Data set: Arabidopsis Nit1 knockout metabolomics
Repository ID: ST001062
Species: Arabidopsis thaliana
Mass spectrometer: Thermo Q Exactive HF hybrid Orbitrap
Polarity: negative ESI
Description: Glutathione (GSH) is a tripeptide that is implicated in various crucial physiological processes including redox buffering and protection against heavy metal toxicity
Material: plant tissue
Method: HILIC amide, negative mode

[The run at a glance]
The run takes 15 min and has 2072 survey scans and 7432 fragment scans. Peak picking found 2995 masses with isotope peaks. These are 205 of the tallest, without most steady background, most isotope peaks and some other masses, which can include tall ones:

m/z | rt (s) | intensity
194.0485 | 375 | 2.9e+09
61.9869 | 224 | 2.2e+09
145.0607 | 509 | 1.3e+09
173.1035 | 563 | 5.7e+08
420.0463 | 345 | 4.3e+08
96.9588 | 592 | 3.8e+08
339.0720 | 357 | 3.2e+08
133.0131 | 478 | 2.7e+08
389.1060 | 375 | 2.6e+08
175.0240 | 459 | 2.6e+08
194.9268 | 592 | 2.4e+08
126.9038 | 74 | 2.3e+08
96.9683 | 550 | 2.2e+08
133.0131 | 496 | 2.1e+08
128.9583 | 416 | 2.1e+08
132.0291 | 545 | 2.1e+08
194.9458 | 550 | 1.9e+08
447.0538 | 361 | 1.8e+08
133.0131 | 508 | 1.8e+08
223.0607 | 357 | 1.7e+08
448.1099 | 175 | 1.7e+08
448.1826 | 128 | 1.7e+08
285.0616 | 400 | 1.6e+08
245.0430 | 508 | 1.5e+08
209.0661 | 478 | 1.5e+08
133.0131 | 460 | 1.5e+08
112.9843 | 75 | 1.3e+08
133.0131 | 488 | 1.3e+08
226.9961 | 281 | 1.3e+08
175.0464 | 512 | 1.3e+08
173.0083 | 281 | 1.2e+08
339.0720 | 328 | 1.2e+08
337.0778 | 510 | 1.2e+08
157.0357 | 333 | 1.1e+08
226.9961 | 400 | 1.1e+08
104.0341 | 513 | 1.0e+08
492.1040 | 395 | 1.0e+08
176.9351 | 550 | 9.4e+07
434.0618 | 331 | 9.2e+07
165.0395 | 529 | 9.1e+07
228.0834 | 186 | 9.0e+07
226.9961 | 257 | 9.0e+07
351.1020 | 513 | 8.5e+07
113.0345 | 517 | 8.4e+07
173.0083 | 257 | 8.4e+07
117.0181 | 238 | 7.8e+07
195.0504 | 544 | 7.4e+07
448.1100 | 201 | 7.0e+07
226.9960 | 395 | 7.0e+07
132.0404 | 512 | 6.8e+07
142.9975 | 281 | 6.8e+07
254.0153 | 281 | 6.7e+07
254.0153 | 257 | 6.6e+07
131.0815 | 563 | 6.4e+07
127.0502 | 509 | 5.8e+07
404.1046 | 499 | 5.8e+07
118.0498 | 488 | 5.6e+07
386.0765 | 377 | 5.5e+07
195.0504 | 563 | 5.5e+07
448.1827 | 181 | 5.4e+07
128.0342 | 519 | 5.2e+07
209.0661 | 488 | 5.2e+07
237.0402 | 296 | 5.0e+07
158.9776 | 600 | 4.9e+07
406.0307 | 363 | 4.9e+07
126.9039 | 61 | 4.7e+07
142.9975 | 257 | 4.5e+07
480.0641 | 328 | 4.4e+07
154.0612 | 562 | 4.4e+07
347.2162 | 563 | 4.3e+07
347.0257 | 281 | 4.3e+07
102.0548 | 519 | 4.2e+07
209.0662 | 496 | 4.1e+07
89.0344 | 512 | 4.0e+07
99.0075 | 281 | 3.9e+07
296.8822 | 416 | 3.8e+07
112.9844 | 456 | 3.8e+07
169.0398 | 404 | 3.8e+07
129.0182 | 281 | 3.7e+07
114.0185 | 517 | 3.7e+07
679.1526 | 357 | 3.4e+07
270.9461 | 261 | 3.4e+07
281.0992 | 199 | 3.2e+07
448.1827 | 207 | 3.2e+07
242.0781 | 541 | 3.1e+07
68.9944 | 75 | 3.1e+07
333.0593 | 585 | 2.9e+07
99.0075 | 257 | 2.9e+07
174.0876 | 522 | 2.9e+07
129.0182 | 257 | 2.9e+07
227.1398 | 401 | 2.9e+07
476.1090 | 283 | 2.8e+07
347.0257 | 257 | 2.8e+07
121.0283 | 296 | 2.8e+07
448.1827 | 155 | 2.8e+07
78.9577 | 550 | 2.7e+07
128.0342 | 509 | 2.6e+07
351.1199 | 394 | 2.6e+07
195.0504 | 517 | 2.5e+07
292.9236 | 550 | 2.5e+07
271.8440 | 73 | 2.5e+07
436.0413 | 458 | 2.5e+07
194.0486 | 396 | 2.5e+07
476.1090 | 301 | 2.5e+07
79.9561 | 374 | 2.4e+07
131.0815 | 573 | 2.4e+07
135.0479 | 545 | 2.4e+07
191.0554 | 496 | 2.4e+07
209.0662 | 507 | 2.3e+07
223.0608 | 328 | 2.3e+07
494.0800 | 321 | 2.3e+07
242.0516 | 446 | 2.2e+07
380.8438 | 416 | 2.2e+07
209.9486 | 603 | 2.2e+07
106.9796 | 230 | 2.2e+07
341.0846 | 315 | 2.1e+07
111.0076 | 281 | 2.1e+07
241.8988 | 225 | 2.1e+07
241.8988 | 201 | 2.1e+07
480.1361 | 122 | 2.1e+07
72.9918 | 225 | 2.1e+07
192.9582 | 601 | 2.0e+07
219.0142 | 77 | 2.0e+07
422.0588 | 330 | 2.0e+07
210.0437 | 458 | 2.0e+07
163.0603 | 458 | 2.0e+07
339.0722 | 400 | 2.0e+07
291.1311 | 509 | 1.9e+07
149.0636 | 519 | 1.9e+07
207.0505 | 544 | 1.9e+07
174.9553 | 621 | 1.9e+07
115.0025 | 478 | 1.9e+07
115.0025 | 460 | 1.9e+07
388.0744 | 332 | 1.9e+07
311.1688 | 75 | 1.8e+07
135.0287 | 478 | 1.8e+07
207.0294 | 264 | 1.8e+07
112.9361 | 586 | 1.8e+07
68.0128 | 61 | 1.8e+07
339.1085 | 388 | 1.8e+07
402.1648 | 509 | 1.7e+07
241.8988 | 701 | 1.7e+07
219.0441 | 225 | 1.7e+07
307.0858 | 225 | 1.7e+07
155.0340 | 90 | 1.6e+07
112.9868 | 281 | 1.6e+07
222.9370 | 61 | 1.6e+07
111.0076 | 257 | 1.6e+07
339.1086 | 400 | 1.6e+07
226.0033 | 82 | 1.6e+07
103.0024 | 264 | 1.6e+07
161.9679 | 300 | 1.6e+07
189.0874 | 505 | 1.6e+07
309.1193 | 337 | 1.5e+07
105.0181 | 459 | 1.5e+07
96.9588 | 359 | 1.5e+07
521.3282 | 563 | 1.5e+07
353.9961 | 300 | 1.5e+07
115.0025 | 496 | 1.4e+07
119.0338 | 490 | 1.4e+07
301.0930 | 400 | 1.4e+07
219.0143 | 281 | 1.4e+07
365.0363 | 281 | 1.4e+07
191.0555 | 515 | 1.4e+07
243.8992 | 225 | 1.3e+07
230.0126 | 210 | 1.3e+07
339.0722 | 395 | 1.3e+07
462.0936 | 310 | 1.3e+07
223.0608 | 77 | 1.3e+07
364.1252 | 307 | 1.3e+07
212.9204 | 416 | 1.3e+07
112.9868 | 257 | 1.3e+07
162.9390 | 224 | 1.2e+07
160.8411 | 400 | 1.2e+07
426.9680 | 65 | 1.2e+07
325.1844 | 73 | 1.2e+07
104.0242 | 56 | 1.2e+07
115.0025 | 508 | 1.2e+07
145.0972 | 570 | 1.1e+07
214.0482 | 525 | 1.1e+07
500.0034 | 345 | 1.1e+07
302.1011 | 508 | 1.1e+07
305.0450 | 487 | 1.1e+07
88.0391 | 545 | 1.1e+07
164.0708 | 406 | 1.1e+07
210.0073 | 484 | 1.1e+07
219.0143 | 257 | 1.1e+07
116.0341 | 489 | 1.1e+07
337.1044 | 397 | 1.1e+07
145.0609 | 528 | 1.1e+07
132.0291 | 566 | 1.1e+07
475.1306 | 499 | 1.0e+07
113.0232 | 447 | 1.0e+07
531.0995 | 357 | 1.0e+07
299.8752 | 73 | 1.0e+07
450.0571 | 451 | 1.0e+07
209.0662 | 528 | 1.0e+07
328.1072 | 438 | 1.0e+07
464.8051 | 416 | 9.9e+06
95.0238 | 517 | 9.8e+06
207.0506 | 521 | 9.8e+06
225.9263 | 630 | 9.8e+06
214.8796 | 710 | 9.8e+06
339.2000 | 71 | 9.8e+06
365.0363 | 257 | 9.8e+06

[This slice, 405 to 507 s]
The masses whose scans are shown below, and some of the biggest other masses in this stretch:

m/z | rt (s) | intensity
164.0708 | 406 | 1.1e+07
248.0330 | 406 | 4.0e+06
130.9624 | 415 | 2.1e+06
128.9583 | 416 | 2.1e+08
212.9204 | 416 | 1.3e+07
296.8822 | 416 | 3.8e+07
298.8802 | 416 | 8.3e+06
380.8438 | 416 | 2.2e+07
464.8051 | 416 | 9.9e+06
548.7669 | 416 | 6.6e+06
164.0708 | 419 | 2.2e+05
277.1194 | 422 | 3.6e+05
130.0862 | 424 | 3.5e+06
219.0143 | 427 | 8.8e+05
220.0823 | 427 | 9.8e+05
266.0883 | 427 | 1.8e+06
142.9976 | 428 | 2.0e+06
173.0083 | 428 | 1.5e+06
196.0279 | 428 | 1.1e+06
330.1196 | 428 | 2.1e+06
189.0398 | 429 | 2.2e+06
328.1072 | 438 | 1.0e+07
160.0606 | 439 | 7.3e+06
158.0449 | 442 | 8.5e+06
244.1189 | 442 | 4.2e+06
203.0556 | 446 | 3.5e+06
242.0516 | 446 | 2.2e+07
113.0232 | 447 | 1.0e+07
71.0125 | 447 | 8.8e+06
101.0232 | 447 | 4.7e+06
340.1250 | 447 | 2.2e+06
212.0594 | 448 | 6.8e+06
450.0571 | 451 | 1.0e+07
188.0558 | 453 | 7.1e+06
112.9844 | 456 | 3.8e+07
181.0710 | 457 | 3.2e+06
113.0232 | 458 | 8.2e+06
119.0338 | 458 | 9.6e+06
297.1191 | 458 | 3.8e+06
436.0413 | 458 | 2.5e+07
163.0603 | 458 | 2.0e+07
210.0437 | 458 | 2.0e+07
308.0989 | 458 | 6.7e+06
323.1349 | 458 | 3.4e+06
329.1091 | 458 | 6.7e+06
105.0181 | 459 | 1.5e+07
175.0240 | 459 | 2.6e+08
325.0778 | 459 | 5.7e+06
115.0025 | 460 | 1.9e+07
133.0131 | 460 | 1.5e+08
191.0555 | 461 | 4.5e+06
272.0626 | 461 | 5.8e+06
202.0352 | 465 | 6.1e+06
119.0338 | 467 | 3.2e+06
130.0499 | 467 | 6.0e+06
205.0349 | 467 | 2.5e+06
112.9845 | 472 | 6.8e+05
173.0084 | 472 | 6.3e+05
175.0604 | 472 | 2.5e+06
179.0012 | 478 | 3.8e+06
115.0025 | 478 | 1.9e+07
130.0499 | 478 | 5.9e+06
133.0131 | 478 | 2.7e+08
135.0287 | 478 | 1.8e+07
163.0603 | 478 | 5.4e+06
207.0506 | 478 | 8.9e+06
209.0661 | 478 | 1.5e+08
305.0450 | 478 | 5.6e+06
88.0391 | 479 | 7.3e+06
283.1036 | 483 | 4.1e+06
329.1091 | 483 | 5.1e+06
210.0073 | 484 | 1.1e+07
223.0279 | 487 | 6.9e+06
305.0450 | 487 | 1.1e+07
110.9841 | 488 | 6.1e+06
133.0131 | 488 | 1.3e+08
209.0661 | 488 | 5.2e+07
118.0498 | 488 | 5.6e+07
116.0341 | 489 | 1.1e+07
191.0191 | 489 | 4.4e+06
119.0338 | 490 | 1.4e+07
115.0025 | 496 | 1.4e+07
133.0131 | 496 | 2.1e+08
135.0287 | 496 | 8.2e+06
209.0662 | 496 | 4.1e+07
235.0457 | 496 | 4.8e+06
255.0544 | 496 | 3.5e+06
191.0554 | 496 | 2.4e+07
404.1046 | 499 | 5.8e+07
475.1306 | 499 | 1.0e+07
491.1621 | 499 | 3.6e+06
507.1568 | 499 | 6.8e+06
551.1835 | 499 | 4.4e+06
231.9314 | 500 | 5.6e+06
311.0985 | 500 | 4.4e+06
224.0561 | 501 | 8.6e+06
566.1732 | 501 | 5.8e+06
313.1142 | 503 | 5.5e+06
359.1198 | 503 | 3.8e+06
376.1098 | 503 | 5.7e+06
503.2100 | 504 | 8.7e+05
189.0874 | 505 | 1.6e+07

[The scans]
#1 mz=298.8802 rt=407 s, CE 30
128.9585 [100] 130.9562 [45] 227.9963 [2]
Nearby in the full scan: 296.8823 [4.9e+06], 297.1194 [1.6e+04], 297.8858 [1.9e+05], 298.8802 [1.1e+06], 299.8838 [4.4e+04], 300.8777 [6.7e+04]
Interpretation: Likely inorganic or metal-containing ion.

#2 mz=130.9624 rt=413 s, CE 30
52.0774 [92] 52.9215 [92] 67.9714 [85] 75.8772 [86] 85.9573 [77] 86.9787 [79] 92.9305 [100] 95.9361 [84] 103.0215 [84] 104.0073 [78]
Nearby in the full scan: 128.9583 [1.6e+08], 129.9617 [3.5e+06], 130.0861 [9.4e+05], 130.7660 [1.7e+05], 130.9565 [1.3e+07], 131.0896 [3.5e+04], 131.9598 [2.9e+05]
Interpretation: Likely inorganic or metal-containing ion. The spectrum may be mixed.

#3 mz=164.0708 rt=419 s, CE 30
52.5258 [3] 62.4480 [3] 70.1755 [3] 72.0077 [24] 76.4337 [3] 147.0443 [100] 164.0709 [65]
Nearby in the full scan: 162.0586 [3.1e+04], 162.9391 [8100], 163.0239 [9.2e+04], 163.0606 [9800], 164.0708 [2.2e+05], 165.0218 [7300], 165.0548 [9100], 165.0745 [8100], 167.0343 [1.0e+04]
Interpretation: Phenylalanine, NC(Cc1ccccc1)C(=O)O; C9H11NO2, [M-H]-. No standard was run. Class: Carboxylic acids and derivatives.
Ranked candidates for C9H11NO2 [M-H]-:
  Phenylalanine, NC(Cc1ccccc1)C(=O)O 0.97
  something else 0.03
Assigned peaks:
  m/z 164.0709 C9H10NO2- precursor
  m/z 147.0443 C9H7O2-
  m/z 72.0077 C2H2NO2-

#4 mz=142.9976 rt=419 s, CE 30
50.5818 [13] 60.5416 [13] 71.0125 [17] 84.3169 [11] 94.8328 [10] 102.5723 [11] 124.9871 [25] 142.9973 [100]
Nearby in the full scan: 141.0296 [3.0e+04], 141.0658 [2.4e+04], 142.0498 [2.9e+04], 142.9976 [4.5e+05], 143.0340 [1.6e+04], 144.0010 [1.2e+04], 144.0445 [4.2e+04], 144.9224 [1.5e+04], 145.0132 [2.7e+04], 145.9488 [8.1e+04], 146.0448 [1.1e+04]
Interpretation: Best ion formula, uncertain: C5H3O5-. This scan alone may not settle the call.

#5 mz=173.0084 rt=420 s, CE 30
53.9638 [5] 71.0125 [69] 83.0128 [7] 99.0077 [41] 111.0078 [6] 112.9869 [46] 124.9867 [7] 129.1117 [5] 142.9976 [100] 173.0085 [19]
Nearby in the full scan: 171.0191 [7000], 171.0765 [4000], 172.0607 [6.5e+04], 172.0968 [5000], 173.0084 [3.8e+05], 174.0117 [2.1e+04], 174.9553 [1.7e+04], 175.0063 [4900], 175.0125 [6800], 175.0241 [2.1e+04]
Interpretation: Level 2: Dehydroascorbic acid | C6H6O6 | [M-H]- | O=C1OC(C(O)CO)C(=O)C1=O.
Assigned peaks:
  m/z 173.0085 C6H5O6- precursor
  m/z 142.9976 C5H3O5-
  m/z 112.9869 C4HO4- from *C1OC(=O)C(=O)C1=O
  m/z 111.0078 C5H3O3-
  m/z 99.0077 C4H3O3-
  m/z 83.0128 C4H3O2-
  m/z 71.0125 C3H3O2-

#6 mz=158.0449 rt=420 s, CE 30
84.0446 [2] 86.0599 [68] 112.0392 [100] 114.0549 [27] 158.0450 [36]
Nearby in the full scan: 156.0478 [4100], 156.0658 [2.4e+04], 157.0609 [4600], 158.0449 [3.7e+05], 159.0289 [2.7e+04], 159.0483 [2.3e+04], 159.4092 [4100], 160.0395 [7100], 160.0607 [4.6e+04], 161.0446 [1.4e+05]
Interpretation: Ion formula C6H8NO4-; adduct and structure open.
Assigned peaks:
  m/z 158.0450 C6H8NO4- precursor
  m/z 114.0549 C5H8NO2-
  m/z 112.0392 C5H6NO2-
  m/z 86.0599 C4H8NO-

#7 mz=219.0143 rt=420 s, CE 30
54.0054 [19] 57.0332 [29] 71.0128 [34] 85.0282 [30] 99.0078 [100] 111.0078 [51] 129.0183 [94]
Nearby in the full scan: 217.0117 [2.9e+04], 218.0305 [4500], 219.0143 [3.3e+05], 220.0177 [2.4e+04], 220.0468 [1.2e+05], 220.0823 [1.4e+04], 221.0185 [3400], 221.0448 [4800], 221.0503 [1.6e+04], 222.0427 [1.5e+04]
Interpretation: Ion formula C7H7O8-; adduct and structure open.
Assigned peaks:
  m/z 129.0183 C5H5O4-
  m/z 111.0078 C5H3O3-
  m/z 99.0078 C4H3O3-
  m/z 85.0282 C4H5O2-
  m/z 71.0128 C3H3O2-
  m/z 57.0332 C3H5O-

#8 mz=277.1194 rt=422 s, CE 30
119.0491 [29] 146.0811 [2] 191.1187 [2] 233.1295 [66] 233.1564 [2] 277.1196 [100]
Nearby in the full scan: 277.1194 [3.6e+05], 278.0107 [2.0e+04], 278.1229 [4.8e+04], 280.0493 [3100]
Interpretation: Ranked ion formulas (unconfirmed): C12H22O5P-, score 0.17; C11H18FN2O5-, score 0.12.

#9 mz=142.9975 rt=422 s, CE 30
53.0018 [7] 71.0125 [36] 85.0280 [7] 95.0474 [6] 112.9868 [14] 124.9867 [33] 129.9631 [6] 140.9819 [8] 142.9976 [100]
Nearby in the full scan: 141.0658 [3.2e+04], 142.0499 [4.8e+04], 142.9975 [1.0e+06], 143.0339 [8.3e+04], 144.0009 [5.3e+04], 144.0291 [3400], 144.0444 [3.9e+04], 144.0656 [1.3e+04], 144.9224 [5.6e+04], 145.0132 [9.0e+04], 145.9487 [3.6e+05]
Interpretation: Ion formula C5H3O5-; adduct and structure open.
Assigned peaks:
  m/z 142.9976 C5H3O5- precursor
  m/z 112.9868 C4HO4-
  m/z 71.0125 C3H3O2-
  m/z 53.0018 C3HO-

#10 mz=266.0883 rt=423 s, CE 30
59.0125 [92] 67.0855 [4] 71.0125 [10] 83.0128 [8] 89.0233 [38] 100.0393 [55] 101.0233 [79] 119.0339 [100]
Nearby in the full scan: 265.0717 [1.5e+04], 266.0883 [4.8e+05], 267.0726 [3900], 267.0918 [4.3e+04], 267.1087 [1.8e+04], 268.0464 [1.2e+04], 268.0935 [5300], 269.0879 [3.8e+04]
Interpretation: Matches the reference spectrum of N-acetylglucosamine. Formula C8H15NO6, ion [M+HCOO]-, structure CC(O)=NC1C(O)OC(CO)C(O)C1O. The spectrum does not separate it from N-Acetyl-D-Mannosamine (CC(=O)NC(C=O)C(O)C(O)C(O)CO).
Assigned peaks:
  m/z 119.0339 C4H7O4-
  m/z 101.0233 C4H5O3-
  m/z 100.0393 C4H6NO2-
  m/z 89.0233 C3H5O3-
  m/z 83.0128 C4H3O2-
  m/z 71.0125 C3H3O2-
  m/z 59.0125 C2H3O2-

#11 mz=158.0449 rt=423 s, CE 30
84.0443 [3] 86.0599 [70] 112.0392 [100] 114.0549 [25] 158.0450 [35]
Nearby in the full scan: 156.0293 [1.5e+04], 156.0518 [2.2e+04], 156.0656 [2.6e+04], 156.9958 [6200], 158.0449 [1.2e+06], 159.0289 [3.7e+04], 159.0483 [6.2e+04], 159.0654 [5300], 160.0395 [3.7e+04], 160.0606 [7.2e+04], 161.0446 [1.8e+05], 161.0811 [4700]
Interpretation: Ion formula C6H8NO4-; adduct and structure open.
Assigned peaks:
  m/z 158.0450 C6H8NO4- precursor
  m/z 114.0549 C5H8NO2-
  m/z 112.0392 C5H6NO2-
  m/z 86.0599 C4H8NO-

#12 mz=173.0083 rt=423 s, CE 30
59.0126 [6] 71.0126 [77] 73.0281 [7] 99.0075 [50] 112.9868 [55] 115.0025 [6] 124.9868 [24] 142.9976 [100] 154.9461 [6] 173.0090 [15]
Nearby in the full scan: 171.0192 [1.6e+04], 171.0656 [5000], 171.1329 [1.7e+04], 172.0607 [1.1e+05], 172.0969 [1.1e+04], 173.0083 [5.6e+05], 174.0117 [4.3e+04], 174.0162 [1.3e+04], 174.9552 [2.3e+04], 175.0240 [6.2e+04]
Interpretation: Neutral formula C6H6O6 ([M-H]-); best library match Dehydroascorbic acid, SMILES O=C1OC(C(O)CO)C(=O)C1=O. (Organoheterocyclic compounds > Lactones).
Assigned peaks:
  m/z 173.0090 C6H5O6- precursor
  m/z 142.9976 C5H3O5-
  m/z 115.0025 C4H3O4-
  m/z 112.9868 C4HO4- from *C1OC(=O)C(=O)C1=O
  m/z 99.0075 C4H3O3-
  m/z 73.0281 C3H5O2-
  m/z 71.0126 C3H3O2-
  m/z 59.0126 C2H3O2- acetate or sugar cross-ring ion

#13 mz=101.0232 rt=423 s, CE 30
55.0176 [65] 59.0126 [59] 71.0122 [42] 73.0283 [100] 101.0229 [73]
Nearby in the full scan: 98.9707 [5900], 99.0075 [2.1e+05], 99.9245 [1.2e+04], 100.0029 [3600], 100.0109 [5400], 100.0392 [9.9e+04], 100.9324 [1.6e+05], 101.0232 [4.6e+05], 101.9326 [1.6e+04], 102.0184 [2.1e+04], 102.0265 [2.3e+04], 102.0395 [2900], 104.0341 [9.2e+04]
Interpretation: Ion formula C4H5O3-; adduct and structure open.
Assigned peaks:
  m/z 101.0229 C4H5O3- precursor
  m/z 73.0283 C3H5O2-
  m/z 71.0122 C3H3O2-
  m/z 59.0126 C2H3O2-
  m/z 55.0176 C3H3O-

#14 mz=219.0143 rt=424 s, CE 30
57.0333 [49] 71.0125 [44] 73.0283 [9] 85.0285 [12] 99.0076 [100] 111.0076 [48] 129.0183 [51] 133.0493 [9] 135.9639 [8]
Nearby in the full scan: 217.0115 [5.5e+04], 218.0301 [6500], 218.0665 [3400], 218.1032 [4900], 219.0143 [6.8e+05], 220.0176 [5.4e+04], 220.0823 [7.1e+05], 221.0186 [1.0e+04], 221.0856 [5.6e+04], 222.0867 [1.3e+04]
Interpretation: Ion formula C7H7O8-; adduct and structure open.
Assigned peaks:
  m/z 129.0183 C5H5O4-
  m/z 111.0076 C5H3O3-
  m/z 99.0076 C4H3O3-
  m/z 85.0285 C4H5O2-
  m/z 73.0283 C3H5O2-
  m/z 71.0125 C3H3O2-
  m/z 57.0333 C3H5O-

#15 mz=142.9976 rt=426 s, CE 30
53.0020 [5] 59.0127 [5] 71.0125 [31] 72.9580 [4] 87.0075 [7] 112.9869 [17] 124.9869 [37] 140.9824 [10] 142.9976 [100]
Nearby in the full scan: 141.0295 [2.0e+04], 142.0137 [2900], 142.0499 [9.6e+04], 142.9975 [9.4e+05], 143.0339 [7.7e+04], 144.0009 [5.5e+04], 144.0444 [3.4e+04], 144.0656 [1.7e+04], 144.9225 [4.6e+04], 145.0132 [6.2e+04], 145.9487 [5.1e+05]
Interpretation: Ion formula C5H3O5-; adduct and structure open.
Assigned peaks:
  m/z 142.9976 C5H3O5- precursor
  m/z 112.9869 C4HO4-
  m/z 87.0075 C3H3O3-
  m/z 71.0125 C3H3O2-
  m/z 59.0127 C2H3O2-
  m/z 53.0020 C3HO-

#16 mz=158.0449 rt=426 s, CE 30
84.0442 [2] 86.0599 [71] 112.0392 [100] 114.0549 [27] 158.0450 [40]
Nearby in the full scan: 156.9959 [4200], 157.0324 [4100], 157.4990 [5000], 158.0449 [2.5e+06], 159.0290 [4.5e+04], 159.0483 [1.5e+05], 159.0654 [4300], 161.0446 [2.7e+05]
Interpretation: Ion formula C6H8NO4-; adduct and structure open.
Assigned peaks:
  m/z 158.0450 C6H8NO4- precursor
  m/z 114.0549 C5H8NO2-
  m/z 112.0392 C5H6NO2-
  m/z 86.0599 C4H8NO-

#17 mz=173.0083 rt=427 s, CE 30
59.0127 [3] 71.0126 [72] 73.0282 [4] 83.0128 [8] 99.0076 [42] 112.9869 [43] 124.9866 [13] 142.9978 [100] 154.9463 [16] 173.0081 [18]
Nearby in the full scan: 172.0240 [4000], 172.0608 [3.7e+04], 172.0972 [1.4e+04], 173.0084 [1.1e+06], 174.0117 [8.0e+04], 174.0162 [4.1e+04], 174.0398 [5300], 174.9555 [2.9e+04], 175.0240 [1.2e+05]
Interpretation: Dehydroascorbic acid, C6H6O6, [M-H]-, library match (level 2). SMILES O=C1OC(C(O)CO)C(=O)C1=O. (Lactones).
Assigned peaks:
  m/z 173.0081 C6H5O6- precursor
  m/z 142.9978 C5H3O5-
  m/z 112.9869 C4HO4- from *C1OC(=O)C(=O)C1=O
  m/z 99.0076 C4H3O3-
  m/z 83.0128 C4H3O2-
  m/z 73.0282 C3H5O2-
  m/z 71.0126 C3H3O2-
  m/z 59.0127 C2H3O2- acetate or sugar cross-ring ion

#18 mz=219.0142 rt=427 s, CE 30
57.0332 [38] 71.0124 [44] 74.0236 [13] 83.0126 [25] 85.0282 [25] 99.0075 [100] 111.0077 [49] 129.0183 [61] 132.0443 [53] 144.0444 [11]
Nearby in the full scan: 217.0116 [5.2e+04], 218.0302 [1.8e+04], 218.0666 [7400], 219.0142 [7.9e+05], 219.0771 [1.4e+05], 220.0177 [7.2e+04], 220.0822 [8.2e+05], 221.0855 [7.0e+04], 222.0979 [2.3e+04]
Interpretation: Ion formula C7H7O8-; adduct and structure open.
Assigned peaks:
  m/z 129.0183 C5H5O4-
  m/z 111.0077 C5H3O3-
  m/z 99.0075 C4H3O3-
  m/z 85.0282 C4H5O2-
  m/z 83.0126 C4H3O2-
  m/z 71.0124 C3H3O2-
  m/z 57.0332 C3H5O-

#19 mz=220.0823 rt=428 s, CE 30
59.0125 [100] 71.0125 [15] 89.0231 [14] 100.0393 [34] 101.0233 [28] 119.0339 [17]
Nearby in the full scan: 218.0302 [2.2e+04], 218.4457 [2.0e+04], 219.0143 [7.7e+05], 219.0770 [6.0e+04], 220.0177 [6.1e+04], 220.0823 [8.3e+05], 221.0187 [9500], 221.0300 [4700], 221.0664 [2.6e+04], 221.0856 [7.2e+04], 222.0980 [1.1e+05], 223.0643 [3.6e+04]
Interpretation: Appears at about the same time as scan 10, and the two masses fit one molecule, C8H15NO6, as [M+HCOO]- there and [M-H]- here. Level 2: N-acetylglucosamine | C8H15NO6 | [M-H]- | CC(O)=NC1C(O)OC(CO)C(O)C1O Ambiguous: N-Acetyl-D-Mannosamine (CC(=O)NC(C=O)C(O)C(O)C(O)CO) fits too. (Organic oxygen compounds / Organooxygen compounds).
Assigned peaks:
  m/z 119.0339 C4H7O4-
  m/z 101.0233 C4H5O3-
  m/z 100.0393 C4H6NO2-
  m/z 89.0231 C3H5O3-
  m/z 71.0125 C3H3O2-
  m/z 59.0125 C2H3O2-

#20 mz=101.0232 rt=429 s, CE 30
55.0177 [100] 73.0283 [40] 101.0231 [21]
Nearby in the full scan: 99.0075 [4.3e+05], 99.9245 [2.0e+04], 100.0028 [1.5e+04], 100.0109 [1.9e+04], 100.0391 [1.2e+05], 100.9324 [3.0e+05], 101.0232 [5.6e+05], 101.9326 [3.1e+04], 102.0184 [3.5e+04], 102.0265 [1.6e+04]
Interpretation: Ion formula C4H5O3-; adduct and structure open.
Assigned peaks:
  m/z 101.0231 C4H5O3- precursor
  m/z 73.0283 C3H5O2-
  m/z 55.0177 C3H3O-

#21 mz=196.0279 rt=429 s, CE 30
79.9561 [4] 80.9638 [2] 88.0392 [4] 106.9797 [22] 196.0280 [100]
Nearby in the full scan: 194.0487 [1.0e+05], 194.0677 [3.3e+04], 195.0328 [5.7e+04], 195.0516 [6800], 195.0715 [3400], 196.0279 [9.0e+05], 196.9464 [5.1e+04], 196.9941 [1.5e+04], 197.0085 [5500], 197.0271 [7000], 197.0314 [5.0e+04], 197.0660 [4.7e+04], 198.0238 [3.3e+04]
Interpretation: C5H10NO5S-; most likely C5H11NO5S as [M-H]-. No structure assigned.
Ranked candidates for C5H11NO5S [M-H]-:
  CN(CCS(=O)(=O)O)CC(=O)O (in silico) 0.14
  Tauropine, CC(NCCS(=O)(=O)O)C(=O)O 0.13
  something else 0.73
Assigned peaks:
  m/z 196.0280 C5H10NO5S- precursor
  m/z 106.9797 C2H3O3S-
  m/z 88.0392 C3H6NO2-
  m/z 80.9638 HO3S-

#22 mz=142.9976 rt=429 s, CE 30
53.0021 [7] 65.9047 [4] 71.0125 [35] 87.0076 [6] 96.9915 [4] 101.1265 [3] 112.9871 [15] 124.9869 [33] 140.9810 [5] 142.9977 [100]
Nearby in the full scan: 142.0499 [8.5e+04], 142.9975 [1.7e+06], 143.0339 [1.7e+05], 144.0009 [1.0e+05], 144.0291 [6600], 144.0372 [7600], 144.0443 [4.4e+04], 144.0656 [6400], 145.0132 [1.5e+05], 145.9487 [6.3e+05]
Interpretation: Ion formula C5H3O5-; adduct and structure open.
Assigned peaks:
  m/z 142.9977 C5H3O5- precursor
  m/z 112.9871 C4HO4-
  m/z 96.9915 C4HO3-
  m/z 87.0076 C3H3O3-
  m/z 71.0125 C3H3O2-
  m/z 53.0021 C3HO-

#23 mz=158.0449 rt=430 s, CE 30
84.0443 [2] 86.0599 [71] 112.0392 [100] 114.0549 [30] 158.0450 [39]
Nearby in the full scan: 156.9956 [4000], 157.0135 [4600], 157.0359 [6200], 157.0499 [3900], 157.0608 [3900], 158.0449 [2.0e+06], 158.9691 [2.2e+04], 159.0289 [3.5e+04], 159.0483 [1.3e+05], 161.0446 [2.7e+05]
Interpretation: Ion formula C6H8NO4-; adduct and structure open.
Assigned peaks:
  m/z 158.0450 C6H8NO4- precursor
  m/z 114.0549 C5H8NO2-
  m/z 112.0392 C5H6NO2-
  m/z 86.0599 C4H8NO-

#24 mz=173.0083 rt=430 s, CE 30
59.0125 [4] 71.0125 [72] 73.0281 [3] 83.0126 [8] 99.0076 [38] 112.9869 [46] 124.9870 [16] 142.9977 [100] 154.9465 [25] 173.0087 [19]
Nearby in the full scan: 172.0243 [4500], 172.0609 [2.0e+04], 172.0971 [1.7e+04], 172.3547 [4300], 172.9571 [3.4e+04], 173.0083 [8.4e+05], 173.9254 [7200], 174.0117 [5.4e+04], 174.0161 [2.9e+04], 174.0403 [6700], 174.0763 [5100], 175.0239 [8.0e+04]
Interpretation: Dehydroascorbic acid, C6H6O6, [M-H]-, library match (level 2). SMILES O=C1OC(C(O)CO)C(=O)C1=O.
Assigned peaks:
  m/z 173.0087 C6H5O6- precursor
  m/z 142.9977 C5H3O5-
  m/z 112.9869 C4HO4- from *C1OC(=O)C(=O)C1=O
  m/z 99.0076 C4H3O3-
  m/z 83.0126 C4H3O2-
  m/z 73.0281 C3H5O2-
  m/z 71.0125 C3H3O2-
  m/z 59.0125 C2H3O2- acetate or sugar cross-ring ion

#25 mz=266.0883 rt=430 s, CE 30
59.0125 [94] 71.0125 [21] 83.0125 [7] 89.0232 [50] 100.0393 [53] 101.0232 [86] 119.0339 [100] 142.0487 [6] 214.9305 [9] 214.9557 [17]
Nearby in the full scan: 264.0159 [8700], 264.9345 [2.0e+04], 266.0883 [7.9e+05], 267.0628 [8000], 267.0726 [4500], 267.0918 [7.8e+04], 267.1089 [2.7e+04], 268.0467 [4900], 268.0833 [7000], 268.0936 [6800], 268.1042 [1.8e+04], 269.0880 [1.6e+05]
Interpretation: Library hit: N-acetylglucosamine; C8H15NO6; [M+HCOO]-; CC(O)=NC1C(O)OC(CO)C(O)C1O. Alternative with the same formula: N-Acetyl-D-Mannosamine (CC(=O)NC(C=O)C(O)C(O)C(O)CO). Class: Organooxygen compounds.
Assigned peaks:
  m/z 142.0487 C6H8NO3-
  m/z 119.0339 C4H7O4-
  m/z 101.0232 C4H5O3-
  m/z 100.0393 C4H6NO2-
  m/z 89.0232 C3H5O3-
  m/z 83.0125 C4H3O2-
  m/z 71.0125 C3H3O2-
  m/z 59.0125 C2H3O2-

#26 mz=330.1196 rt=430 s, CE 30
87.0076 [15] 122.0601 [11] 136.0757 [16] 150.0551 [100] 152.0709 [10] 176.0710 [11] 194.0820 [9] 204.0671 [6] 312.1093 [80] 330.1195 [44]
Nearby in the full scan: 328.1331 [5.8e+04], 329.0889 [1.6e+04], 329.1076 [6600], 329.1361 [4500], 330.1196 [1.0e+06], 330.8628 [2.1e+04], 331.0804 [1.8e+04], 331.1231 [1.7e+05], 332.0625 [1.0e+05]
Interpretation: C14H20NO8-; most likely C14H21NO8 as [M-H]-. No structure assigned. Class: Pyridines and derivatives.
Ranked candidates for C14H21NO8 [M-H]-:
  Pyridoxine + O-Hex, Cc1ncc(COC2OC(CO)C(O)C(O)C2O)c(CO)c1O 0.26
  Cc1ncc(COC2(CO)OC(CO)C(O)C2O)c(CO)c1O 0.12
  Cc1ncc(COCC2OC(O)C(O)C(O)C2O)c(CO)c1O 0.07
  something else 0.55
Assigned peaks:
  m/z 330.1195 C14H20NO8- precursor
  m/z 194.0820 C10H12NO3-
  m/z 176.0710 C10H10NO2-
  m/z 152.0709 C8H10NO2-
  m/z 150.0551 C8H8NO2-
  m/z 136.0757 C8H10NO-
  m/z 122.0601 C7H8NO-
  m/z 87.0076 C3H3O3-

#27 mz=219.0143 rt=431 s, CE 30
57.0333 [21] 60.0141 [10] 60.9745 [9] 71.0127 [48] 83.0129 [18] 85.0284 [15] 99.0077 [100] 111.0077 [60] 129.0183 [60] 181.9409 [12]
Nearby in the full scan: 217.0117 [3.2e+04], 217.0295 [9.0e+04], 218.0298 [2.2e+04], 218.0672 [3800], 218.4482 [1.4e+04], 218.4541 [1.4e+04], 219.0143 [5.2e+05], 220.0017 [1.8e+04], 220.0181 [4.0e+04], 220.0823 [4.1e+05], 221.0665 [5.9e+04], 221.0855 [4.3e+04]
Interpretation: Ion formula C7H7O8-; adduct and structure open.
Assigned peaks:
  m/z 129.0183 C5H5O4-
  m/z 111.0077 C5H3O3-
  m/z 99.0077 C4H3O3-
  m/z 85.0284 C4H5O2-
  m/z 83.0129 C4H3O2-
  m/z 71.0127 C3H3O2-
  m/z 57.0333 C3H5O-

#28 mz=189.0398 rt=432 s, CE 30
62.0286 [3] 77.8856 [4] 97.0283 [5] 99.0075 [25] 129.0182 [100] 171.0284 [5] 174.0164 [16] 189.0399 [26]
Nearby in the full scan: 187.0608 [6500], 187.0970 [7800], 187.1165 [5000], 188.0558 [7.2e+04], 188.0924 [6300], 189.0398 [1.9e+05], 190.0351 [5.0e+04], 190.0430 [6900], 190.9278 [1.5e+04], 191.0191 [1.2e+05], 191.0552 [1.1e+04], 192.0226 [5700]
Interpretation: Ion formula C7H9O6-; adduct and structure open.
Assigned peaks:
  m/z 189.0399 C7H9O6- precursor
  m/z 171.0284 C7H7O5-
  m/z 129.0182 C5H5O4-
  m/z 99.0075 C4H3O3-
  m/z 97.0283 C5H5O2-

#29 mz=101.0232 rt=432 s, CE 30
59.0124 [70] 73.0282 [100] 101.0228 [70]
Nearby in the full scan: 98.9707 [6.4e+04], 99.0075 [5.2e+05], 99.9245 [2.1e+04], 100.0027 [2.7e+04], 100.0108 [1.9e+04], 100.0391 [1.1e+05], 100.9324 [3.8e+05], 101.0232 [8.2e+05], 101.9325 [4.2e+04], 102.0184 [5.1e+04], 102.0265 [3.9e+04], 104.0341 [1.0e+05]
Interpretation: Ion formula C4H5O3-; adduct and structure open.
Assigned peaks:
  m/z 101.0228 C4H5O3- precursor
  m/z 73.0282 C3H5O2-
  m/z 59.0124 C2H3O2-

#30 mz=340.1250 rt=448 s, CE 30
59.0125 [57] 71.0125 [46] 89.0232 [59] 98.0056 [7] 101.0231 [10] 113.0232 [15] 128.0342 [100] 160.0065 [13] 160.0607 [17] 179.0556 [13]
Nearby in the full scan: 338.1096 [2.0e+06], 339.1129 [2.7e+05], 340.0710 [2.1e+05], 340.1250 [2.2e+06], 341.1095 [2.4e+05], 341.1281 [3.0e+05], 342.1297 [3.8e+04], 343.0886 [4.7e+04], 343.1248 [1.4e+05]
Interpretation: C12H22NO10-; most likely C12H23NO10 as [M-H]-. No structure assigned.
Ranked candidates for C12H23NO10 [M-H]-:
  Trehalosamine, NC1C(OC2OC(CO)C(O)C(O)C2O)OC(CO)C(O)C1O 0.06
  NC(C=O)C(OC1OC(CO)C(O)C(O)C1O)C(O)C(O)CO 0.05
  something else 0.89
Assigned peaks:
  m/z 179.0556 C6H11O6-
  m/z 160.0607 C6H10NO4-
  m/z 128.0342 C5H6NO3-
  m/z 113.0232 C5H5O3-
  m/z 101.0231 C4H5O3-
  m/z 89.0232 C3H5O3-
  m/z 71.0125 C3H3O2-
  m/z 59.0125 C2H3O2-

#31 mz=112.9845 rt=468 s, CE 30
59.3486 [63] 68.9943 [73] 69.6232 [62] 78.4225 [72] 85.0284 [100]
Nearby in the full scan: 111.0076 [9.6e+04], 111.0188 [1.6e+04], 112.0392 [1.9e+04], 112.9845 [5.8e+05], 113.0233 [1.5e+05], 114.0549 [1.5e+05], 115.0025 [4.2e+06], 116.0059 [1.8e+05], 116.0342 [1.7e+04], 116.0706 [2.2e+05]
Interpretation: Ion formula C2F3O2-; adduct and structure open. This scan alone may not settle the call. Much of the strong signal is not assigned to this ion.

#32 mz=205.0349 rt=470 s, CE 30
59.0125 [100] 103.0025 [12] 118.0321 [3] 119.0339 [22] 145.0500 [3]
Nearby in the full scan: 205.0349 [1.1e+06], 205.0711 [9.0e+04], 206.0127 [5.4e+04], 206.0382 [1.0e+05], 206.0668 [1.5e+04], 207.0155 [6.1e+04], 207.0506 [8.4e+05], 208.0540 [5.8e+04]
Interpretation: C7H9O7-; most likely C7H10O7 as [M-H]-. No structure assigned.
Assigned peaks:
  m/z 119.0339 C4H7O4-
  m/z 103.0025 C3H3O4-
  m/z 59.0125 C2H3O2-

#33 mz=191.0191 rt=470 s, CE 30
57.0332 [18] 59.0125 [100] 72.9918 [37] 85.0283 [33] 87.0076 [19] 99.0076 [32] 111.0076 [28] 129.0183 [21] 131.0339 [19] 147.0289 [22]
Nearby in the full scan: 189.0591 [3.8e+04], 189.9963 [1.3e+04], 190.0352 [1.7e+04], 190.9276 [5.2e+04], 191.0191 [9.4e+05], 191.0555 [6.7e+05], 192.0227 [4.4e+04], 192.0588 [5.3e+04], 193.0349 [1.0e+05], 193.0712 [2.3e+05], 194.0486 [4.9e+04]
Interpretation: Best ion formula, uncertain: C6H7O7-.
Ranked candidates for C6H8O7 [M-H]-:
  O=CC(O)C(O)C(=O)C(O)C(=O)O (in silico) 0.13
  Glucaro-1,4-lactone, O=C1OC(C(O)C(=O)O)C(O)C1O 0.03
  galactaro-1,5-lactone, O=C1OC(C(=O)O)C(O)C(O)C1O 0.03
  something else 0.81
Assigned peaks:
  m/z 147.0289 C5H7O5-
  m/z 129.0183 C5H5O4-
  m/z 111.0076 C5H3O3-
  m/z 99.0076 C4H3O3-
  m/z 87.0076 C3H3O3-
  m/z 85.0283 C4H5O2-
  m/z 72.9918 C2HO3-
  m/z 59.0125 C2H3O2-
  m/z 57.0332 C3H5O-

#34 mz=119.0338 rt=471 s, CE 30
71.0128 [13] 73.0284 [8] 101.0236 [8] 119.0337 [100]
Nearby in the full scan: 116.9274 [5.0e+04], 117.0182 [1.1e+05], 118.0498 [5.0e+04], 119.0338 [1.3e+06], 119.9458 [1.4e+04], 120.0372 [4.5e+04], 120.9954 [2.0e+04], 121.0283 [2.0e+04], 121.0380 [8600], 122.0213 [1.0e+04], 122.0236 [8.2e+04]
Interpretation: Appears at about the same time as scan 32, which has this ion among its fragments, so it may be a piece formed before the scan. Going by this scan only: Ion formula C4H7O4-; adduct and structure open.
Assigned peaks:
  m/z 119.0337 C4H7O4- precursor
  m/z 101.0236 C4H5O3-
  m/z 73.0284 C3H5O2-
  m/z 71.0128 C3H3O2-

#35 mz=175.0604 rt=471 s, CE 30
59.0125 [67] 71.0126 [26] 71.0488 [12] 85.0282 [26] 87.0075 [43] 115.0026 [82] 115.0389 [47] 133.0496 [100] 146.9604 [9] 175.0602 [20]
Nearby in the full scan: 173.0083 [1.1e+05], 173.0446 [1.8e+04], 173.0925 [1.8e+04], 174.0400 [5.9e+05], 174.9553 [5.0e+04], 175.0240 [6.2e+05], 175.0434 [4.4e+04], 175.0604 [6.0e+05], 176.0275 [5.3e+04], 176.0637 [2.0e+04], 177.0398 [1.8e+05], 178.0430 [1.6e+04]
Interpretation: Ion formula C7H11O5-; adduct and structure open.
Assigned peaks:
  m/z 175.0602 C7H11O5- precursor
  m/z 133.0496 C5H9O4-
  m/z 115.0389 C5H7O3-
  m/z 115.0026 C4H3O4-
  m/z 87.0075 C3H3O3-
  m/z 85.0282 C4H5O2-
  m/z 71.0488 C4H7O-
  m/z 71.0126 C3H3O2-
  m/z 59.0125 C2H3O2-

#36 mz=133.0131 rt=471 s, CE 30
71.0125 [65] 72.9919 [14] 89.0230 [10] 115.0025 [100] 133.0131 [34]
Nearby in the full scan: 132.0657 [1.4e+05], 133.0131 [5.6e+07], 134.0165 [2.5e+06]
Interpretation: Ion formula C4H5O5-; adduct and structure open.
Assigned peaks:
  m/z 133.0131 C4H5O5- precursor
  m/z 115.0025 C4H3O4-
  m/z 89.0230 C3H5O3-
  m/z 72.9919 C2HO3-
  m/z 71.0125 C3H3O2-

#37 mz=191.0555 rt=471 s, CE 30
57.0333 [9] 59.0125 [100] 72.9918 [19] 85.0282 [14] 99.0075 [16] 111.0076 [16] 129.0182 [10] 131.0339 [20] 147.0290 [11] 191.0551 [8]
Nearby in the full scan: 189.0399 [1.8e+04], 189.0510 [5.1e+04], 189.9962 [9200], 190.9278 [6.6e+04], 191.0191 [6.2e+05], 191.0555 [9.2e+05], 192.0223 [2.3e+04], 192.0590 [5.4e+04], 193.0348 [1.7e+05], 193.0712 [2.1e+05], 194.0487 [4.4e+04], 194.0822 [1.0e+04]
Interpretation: Level 3: related to the [M-H-H2O]- ion of Gluconic acid, O=C(O)C(O)C(O)C(O)C(O)CO, with +CH2 (+14.0157 Da). (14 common, 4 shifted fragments) That gives C7H11O6-. The scaffold is a hypothesis.
Assigned peaks:
  m/z 191.0551 C7H11O6- precursor
  m/z 131.0339 C5H7O4-
  m/z 129.0182 C5H5O4-
  m/z 111.0076 C5H3O3-
  m/z 99.0075 C4H3O3-
  m/z 85.0282 C4H5O2-
  m/z 72.9918 C2HO3-
  m/z 59.0125 C2H3O2-
  m/z 57.0333 C3H5O-

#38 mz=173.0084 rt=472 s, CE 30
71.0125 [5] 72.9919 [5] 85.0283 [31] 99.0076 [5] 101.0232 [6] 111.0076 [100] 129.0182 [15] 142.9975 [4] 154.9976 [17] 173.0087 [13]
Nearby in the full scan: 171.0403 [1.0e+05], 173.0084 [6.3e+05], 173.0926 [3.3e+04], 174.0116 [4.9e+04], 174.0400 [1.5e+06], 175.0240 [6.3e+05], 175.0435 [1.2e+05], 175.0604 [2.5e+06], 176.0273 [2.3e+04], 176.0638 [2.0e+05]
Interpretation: Ion formula C6H5O6-; adduct and structure open. Possibly formed in the source.
Assigned peaks:
  m/z 173.0087 C6H5O6- precursor
  m/z 142.9975 C5H3O5-
  m/z 129.0182 C5H5O4-
  m/z 111.0076 C5H3O3-
  m/z 101.0232 C4H5O3-
  m/z 99.0076 C4H3O3-
  m/z 85.0283 C4H5O2-
  m/z 72.9919 C2HO3-
  m/z 71.0125 C3H3O2-

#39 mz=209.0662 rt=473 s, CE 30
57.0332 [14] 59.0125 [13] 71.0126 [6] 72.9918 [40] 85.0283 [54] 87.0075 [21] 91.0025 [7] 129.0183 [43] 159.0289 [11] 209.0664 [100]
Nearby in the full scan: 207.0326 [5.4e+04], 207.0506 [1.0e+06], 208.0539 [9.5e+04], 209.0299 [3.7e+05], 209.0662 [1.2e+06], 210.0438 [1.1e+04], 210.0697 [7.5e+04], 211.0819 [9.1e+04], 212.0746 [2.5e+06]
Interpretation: Ion formula C7H13O7-; adduct and structure open.
Assigned peaks:
  m/z 209.0664 C7H13O7- precursor
  m/z 159.0289 C6H7O5-
  m/z 129.0183 C5H5O4-
  m/z 91.0025 C2H3O4-
  m/z 87.0075 C3H3O3-
  m/z 85.0283 C4H5O2-
  m/z 72.9918 C2HO3-
  m/z 71.0126 C3H3O2-
  m/z 59.0125 C2H3O2-
  m/z 57.0332 C3H5O-

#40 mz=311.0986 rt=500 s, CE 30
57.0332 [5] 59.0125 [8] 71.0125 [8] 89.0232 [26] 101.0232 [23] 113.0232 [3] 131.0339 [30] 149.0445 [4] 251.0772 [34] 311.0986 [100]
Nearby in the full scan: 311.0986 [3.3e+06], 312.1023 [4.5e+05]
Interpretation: Ranked ion formulas (unconfirmed): C12H15N4O6-, score 0.52. If right, neutral C12H16N4O6, [M-H]-. If C12H15N4O6-: fragment formulas: 251.0772 C10H11N4O4-, 113.0232 C5H5O3-, 101.0232 C4H5O3-, 89.0232 C3H5O3-, 71.0125 C3H3O2-, 59.0125 C2H3O2-, 57.0332 C3H5O-. Mass differences fit C6H10O5 to 149.0445, C6H12O6 to 131.0339.

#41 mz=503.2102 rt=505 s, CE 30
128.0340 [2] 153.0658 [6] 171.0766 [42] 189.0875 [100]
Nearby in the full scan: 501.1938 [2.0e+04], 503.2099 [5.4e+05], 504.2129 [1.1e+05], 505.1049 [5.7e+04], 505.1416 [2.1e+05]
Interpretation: Unknown.

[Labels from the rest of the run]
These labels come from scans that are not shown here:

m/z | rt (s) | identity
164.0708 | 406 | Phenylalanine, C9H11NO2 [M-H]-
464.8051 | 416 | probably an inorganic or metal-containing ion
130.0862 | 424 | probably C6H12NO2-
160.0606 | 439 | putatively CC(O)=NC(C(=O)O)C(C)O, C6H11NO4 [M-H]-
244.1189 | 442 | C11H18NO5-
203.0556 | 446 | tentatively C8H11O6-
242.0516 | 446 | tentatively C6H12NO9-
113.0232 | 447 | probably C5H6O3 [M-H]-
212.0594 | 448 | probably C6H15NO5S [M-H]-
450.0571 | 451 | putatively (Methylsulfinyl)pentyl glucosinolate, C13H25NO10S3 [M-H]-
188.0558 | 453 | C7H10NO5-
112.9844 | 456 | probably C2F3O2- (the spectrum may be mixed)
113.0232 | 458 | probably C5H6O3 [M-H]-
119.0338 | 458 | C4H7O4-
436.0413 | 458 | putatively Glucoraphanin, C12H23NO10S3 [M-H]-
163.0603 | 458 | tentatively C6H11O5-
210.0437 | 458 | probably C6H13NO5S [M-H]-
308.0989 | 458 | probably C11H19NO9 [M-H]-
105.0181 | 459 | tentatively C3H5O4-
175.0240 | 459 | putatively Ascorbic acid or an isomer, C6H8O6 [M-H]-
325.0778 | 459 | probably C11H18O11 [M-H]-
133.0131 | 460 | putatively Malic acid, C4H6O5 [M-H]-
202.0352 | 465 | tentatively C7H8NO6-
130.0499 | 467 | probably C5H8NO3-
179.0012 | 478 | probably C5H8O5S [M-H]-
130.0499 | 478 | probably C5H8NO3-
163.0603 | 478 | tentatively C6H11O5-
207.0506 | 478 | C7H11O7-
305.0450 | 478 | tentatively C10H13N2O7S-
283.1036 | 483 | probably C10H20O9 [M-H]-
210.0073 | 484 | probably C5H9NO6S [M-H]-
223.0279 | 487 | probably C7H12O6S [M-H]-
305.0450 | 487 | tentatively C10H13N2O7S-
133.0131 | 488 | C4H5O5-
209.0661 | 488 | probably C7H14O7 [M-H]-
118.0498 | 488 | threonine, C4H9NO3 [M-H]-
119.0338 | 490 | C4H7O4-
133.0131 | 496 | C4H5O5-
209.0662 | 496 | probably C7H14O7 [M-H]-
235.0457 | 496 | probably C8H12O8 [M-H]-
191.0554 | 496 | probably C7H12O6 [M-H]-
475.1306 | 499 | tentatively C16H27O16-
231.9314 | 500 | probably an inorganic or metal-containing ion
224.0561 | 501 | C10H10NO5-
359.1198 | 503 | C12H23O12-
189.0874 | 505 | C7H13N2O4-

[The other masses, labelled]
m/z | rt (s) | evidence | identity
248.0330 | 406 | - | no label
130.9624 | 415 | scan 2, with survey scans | probably an isotope peak of 128.9583
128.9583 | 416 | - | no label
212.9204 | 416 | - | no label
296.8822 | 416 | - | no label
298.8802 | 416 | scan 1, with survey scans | probably an isotope peak of 296.8822
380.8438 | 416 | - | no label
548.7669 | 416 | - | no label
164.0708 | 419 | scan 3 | Phenylalanine, C9H11NO2 [M-H]-
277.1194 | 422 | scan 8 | no label
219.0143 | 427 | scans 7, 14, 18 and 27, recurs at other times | C7H7O8- (perhaps background, or a peak's tail)
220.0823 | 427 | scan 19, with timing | probably [M-H]- of the molecule that gives 266.0883 (putatively N-acetylglucosamine or an isomer)
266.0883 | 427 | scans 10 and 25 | putatively N-acetylglucosamine or an isomer, C8H15NO6 [M+HCOO]-
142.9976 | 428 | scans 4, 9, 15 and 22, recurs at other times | tentatively C5H3O5- (perhaps background, or a peak's tail)
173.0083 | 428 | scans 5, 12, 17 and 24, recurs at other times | putatively Dehydroascorbic acid, C6H6O6 [M-H]- (perhaps background, or a peak's tail)
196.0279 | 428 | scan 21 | probably C5H11NO5S [M-H]-
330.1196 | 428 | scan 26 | probably C14H21NO8 [M-H]-
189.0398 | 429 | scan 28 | C7H9O6-
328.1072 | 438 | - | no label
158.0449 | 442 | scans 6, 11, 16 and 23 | C6H8NO4-
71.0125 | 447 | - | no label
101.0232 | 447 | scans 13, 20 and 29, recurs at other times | C4H5O3- (perhaps background, or a peak's tail)
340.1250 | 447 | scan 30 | probably C12H23NO10 [M-H]-
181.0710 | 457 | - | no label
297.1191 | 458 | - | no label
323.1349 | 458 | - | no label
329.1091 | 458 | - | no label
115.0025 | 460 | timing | probably [M-H-H2O]- of the molecule that gives 133.0131 (putatively Malic acid)
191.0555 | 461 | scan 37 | C7H11O6-
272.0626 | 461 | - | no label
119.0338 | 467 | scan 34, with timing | C4H7O4-, probably an in-source fragment of the molecule that gives 205.0349 (C7H10O7)
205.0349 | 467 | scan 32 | probably C7H10O7 [M-H]-
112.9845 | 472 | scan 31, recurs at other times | probably C2F3O2- (the spectrum may be mixed) (perhaps background, or a peak's tail)
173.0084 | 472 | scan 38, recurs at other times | C6H5O6- (perhaps background, or a peak's tail)
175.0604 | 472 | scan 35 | C7H11O5-
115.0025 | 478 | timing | probably an in-source fragment of the molecule that gives 133.0131 (C4H5O5-)
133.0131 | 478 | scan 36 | C4H5O5-
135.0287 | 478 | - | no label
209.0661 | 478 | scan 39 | C7H13O7-
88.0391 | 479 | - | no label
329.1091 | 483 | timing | probably [M+HCOO]- of the molecule that gives 283.1036 (C10H20O9)
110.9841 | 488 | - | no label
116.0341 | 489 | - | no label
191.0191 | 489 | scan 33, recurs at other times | tentatively C6H7O7- (perhaps background, or a peak's tail)
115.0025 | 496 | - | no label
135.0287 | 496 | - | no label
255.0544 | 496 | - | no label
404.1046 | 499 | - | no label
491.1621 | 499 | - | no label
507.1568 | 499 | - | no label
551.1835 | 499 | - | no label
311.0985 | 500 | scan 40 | no label
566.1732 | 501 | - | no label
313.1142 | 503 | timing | probably [M-H]- of the molecule that gives 359.1198 (C11H22O10)
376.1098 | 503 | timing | probably [M+NO3]- of the molecule that gives 359.1198 (C11H22O10)
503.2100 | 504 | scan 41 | no label

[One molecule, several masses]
- At 427 s, 2 masses probably come from one molecule, putatively N-acetylglucosamine or an isomer (C8H15NO6): 266.0883 [M+HCOO]- and 220.0823 [M-H]-.
- At 460 s, 2 masses probably come from one molecule, putatively Malic acid (C4H6O5): 133.0131 [M-H]- and 115.0025 [M-H-H2O]-.
- At 467 s, 2 masses probably come from one molecule, C7H10O7: 205.0349 [M-H]- and 119.0338 fragment.
- At 483 s, 2 masses probably come from one molecule, C10H20O9: 283.1036 [M-H]- and 329.1091 [M+HCOO]-.
- At 503 s, 3 masses probably come from one molecule, C11H22O10: 359.1198 [M+HCOO]-, 313.1142 [M-H]- and 376.1098 [M+NO3]-.